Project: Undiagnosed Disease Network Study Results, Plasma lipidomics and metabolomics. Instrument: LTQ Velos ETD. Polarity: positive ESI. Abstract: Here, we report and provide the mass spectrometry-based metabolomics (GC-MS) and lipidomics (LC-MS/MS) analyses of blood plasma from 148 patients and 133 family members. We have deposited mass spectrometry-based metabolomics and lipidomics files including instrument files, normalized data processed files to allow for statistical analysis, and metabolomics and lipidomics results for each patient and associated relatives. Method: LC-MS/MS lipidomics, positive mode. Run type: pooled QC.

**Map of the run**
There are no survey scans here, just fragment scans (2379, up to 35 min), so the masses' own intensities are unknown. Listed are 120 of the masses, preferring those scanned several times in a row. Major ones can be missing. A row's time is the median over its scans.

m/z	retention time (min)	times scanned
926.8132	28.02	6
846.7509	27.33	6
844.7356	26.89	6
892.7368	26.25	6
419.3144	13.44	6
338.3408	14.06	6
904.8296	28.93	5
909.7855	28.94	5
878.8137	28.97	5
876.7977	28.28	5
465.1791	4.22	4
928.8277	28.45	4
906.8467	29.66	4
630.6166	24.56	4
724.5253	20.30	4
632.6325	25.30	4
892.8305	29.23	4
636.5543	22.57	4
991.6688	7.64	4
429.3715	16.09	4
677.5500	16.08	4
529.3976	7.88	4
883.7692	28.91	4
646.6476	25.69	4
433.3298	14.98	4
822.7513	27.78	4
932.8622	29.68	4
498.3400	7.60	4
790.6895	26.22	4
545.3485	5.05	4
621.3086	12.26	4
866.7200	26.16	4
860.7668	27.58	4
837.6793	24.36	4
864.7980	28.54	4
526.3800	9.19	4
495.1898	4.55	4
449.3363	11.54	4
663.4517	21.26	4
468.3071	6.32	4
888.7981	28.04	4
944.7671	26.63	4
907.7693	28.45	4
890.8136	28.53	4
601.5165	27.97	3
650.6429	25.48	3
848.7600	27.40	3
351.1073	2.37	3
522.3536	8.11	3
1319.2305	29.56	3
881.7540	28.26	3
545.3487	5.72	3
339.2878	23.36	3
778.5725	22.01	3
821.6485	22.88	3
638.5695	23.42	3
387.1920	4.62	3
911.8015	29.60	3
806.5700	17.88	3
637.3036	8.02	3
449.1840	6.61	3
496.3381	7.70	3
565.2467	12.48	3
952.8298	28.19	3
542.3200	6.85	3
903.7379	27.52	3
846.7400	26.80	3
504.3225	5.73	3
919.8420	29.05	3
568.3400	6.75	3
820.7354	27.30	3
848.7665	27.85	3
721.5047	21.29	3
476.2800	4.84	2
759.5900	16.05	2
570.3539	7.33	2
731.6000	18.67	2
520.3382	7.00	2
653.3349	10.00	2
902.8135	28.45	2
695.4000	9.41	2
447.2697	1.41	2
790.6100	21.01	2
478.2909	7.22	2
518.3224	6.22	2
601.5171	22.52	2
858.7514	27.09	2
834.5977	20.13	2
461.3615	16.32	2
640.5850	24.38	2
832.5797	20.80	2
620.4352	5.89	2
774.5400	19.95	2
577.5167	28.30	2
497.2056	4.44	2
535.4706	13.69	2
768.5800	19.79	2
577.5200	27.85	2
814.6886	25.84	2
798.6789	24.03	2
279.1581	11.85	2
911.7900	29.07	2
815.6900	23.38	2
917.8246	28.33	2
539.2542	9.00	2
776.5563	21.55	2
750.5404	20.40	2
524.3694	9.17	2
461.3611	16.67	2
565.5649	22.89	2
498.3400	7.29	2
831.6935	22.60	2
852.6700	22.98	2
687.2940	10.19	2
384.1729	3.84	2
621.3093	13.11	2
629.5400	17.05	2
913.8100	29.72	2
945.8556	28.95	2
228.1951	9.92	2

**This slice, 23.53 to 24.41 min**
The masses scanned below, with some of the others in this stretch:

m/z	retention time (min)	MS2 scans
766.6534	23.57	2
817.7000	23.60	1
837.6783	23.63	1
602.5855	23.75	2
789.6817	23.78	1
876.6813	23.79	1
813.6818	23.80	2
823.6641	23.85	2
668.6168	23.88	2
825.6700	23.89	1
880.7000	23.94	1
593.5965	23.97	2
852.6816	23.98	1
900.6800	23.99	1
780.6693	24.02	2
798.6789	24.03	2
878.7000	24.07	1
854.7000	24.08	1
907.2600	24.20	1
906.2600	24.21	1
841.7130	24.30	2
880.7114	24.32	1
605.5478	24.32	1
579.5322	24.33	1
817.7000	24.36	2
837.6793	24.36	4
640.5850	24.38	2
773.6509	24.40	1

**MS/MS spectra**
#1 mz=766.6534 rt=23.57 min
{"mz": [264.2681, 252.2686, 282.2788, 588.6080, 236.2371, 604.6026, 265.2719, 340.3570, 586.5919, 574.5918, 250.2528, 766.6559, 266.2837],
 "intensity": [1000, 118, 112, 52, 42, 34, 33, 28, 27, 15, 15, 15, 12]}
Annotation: Likely formula C46H89NO8 ([M+H-H2O]+, ion C46H88NO7+). Confidence 0.99. Likely class: Sphingolipids.
Fragment ions: 766.6559: precursor; 588.6080: C40H78NO+; 282.2788: C18H36NO+; 264.2681: C18H34N+; 252.2686: C17H34N+; 236.2371: C16H30N+

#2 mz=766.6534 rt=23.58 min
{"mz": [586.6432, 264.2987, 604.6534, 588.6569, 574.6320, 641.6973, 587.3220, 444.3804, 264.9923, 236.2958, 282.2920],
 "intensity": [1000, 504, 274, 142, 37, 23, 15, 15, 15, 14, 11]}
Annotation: Ion formula C46H88NO7+; adduct and structure open. This scan alone may not settle the call.

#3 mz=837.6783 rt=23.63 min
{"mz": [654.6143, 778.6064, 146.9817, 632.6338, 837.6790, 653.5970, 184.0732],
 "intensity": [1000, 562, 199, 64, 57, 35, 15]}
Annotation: Probably SM 42:1;O2, C47H95N2O6P, as [M+Na]+. Confidence 0.83.
Fragment ions: 837.6790: precursor; 778.6064: C44H86NNaO6P+ loss of C3H9N; 654.6143: C42H81NNaO2+; 632.6338: C42H82NO2+; 146.9817: C2H5NaO4P+

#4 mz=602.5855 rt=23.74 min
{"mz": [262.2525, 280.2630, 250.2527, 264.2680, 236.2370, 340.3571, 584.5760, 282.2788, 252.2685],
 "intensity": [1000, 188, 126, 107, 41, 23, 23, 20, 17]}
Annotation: Ion formula C40H76NO2+; adduct and structure open. Confidence 1.00. Likely class: Fatty Acyls.
Fragment ions: 280.2630: C18H34NO+; 264.2680: C18H34N+; 262.2525: C18H32N+; 250.2527: C17H32N+; 236.2370: C16H30N+

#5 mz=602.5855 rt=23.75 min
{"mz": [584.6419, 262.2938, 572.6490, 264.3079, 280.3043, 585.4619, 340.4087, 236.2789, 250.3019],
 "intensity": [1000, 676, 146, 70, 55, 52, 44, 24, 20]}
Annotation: Ion formula C40H76NO2+; adduct and structure open. This scan alone may not settle the call. Some main peaks are unassigned, so the spectrum may be mixed.

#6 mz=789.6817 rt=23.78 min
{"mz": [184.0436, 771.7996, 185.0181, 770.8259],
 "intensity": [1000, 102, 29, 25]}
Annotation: Likely formula C45H93N2O6P ([M+H]+, ion C45H94N2O6P+). Confidence 0.85. Likely class: Sphingolipids. This scan alone may not settle the call.

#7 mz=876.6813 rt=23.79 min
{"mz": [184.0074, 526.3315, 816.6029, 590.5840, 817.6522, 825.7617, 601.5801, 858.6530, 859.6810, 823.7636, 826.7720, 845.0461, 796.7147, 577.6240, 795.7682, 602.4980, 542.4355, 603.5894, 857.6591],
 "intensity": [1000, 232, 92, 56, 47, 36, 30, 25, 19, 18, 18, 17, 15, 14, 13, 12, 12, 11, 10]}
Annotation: Ion formula probably C52H95NO7P+. This scan alone may not settle the call. Confidence 0.79.
Fragment ions: 590.5840: C39H76NO2+

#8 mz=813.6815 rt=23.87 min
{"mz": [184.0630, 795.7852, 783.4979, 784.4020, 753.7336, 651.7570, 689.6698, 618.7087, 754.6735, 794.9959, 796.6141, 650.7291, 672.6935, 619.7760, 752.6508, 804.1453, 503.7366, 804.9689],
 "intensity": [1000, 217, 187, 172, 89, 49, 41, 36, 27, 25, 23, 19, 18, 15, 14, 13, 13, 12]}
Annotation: Probably SM 42:2;O2, C47H93N2O6P, as [M+H]+. Confidence 0.81.
Fragment ions: 184.0630: C11H8N2O+•

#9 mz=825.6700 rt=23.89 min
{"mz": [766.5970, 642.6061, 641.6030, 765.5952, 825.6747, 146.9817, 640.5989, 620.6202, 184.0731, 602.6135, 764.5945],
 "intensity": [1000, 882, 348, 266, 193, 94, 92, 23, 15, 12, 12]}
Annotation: Probably SM 41:1;O2, C46H93N2O6P, as [M+Na]+. What was isolated is the M+2 isotope of that ion. Confidence 0.75.

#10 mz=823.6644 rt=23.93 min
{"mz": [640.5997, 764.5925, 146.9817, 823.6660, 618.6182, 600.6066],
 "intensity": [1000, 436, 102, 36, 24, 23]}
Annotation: Likely formula C46H93N2O6P ([M+Na]+, ion C46H93N2NaO6P+). Confidence 0.92. Likely class: Sphingolipids.
Fragment ions: 823.6660: precursor; 764.5925: C43H84NNaO6P+ loss of C3H9N; 146.9817: C2H5NaO4P+

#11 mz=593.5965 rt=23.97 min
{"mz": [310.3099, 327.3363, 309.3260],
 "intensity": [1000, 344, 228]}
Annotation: [M+H]+ of C38H76N2O2; probably CCCCCCCCCCCCCCCCCC(=O)NCCNC(=O)CCCCCCCCCCCCCCCCC or a near isomer. Confidence 0.75. Likely class: Fatty Acyls.
Fragment ions: 327.3363: C20H43N2O+; 310.3099: C20H40NO+; 309.3260: C20H41N2+

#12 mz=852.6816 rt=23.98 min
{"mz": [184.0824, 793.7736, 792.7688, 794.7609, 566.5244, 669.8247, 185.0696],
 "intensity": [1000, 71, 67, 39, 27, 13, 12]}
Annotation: Ion formula probably C50H95NO7P+. This scan alone may not settle the call.

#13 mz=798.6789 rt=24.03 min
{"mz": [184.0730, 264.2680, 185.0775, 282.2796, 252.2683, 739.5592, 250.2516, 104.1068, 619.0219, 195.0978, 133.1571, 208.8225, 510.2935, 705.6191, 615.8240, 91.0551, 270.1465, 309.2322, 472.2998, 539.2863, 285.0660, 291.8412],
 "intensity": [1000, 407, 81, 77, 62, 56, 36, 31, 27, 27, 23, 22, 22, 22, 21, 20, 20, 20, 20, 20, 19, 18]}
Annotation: Fragments are those of a hexosylceramide. Mass fits HexCer 18:1;O2/23:0, C47H91NO8, as [M+H]+.
Fragment ions: 282.2796: C18H36NO+; 264.2680: C18H34N+; 252.2683: C17H34N+

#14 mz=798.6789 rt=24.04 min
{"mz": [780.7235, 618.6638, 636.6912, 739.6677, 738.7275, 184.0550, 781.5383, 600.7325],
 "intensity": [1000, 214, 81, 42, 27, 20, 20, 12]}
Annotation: Ion formula C47H92NO8+; adduct and structure open. This scan alone may not settle the call. Some main peaks are unassigned, so the spectrum may be mixed.

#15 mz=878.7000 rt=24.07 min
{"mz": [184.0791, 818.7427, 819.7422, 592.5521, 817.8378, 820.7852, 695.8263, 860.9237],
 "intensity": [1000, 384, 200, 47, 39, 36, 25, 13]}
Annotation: Ion formula probably C52H97NO7P+. This scan alone may not settle the call. Some main peaks are unassigned, so the spectrum may be mixed.

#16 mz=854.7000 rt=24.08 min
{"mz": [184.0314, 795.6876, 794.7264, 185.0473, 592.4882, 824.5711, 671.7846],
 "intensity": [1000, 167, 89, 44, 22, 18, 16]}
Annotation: Ion formula probably C50H97NO7P+. This scan alone may not settle the call. Confidence 0.69.

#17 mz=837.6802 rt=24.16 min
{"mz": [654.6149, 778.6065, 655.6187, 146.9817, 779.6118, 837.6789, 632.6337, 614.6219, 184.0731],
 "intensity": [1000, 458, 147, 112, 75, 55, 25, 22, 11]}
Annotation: Likely formula C47H95N2O6P ([M+Na]+, ion C47H95N2NaO6P+). Confidence 0.99. Likely class: Sphingolipids.
Fragment ions: 837.6789: precursor; 778.6065: C44H86NNaO6P+ loss of C3H9N; 146.9817: C2H5NaO4P+

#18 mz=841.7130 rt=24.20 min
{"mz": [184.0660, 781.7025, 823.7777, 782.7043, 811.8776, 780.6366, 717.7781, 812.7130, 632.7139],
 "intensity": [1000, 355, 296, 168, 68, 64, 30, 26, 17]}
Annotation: Ion formula probably C49H98N2O6P+. This scan alone may not settle the call.

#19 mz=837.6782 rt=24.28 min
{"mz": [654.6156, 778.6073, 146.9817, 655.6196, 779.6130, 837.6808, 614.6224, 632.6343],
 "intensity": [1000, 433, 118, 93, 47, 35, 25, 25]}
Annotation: Probably SM 42:1;O2, C47H95N2O6P, as [M+Na]+. Confidence 0.82.
Fragment ions: 837.6808: precursor; 778.6073: C44H86NNaO6P+ loss of C3H9N; 146.9817: C2H5NaO4P+

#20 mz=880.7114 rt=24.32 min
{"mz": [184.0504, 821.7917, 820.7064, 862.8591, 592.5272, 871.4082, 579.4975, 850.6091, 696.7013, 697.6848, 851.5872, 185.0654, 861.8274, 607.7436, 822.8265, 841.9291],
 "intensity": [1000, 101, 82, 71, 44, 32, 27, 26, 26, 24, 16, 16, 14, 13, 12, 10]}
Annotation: Ion formula probably C52H99NO7P+. This scan alone may not settle the call.

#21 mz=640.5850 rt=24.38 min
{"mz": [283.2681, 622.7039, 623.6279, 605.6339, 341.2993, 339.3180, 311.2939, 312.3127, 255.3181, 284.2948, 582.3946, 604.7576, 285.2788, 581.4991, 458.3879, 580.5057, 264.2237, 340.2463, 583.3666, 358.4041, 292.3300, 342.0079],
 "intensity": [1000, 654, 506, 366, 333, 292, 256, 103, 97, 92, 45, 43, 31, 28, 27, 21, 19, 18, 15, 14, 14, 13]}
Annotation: Ion formula probably C39H78NO5+. Some main peaks are unassigned, so the spectrum may be mixed.

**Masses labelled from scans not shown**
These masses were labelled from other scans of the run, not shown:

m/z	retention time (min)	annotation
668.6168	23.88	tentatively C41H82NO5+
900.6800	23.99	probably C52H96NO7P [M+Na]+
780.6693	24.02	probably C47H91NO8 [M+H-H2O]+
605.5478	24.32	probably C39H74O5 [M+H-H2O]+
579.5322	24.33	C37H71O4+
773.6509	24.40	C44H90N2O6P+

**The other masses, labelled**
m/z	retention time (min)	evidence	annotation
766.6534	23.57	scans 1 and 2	probably C46H89NO8 [M+H-H2O]+
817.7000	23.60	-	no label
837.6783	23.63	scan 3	likely SM 42:1;O2, C47H95N2O6P [M+Na]+
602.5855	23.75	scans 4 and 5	C40H76NO2+
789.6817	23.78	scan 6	probably C45H93N2O6P [M+H]+
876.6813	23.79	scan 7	tentatively C52H95NO7P+
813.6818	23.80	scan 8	likely SM 42:2;O2, C47H93N2O6P [M+H]+
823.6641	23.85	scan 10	probably C46H93N2O6P [M+Na]+
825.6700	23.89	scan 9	perhaps an isotope peak of C46H93N2NaO6P+
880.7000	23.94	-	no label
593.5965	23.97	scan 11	likely CCCCCCCCCCCCCCCCCC(=O)NCCNC(=O)CCCCCCCCCCCCCCCCC or an isomer, C38H76N2O2 [M+H]+, usually a lab contaminant
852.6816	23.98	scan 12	tentatively C50H95NO7P+
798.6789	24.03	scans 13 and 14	HexCer 18:1;O2/23:0, C47H91NO8 [M+H]+
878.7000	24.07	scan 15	tentatively C52H97NO7P+ (the spectrum may be mixed)
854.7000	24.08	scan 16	tentatively C50H97NO7P+
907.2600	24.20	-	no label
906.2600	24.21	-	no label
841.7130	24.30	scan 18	tentatively C49H98N2O6P+
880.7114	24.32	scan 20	tentatively C52H99NO7P+
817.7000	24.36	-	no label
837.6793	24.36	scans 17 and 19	likely SM 42:1;O2, C47H95N2O6P [M+Na]+
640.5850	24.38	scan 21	tentatively C39H78NO5+ (the spectrum may be mixed)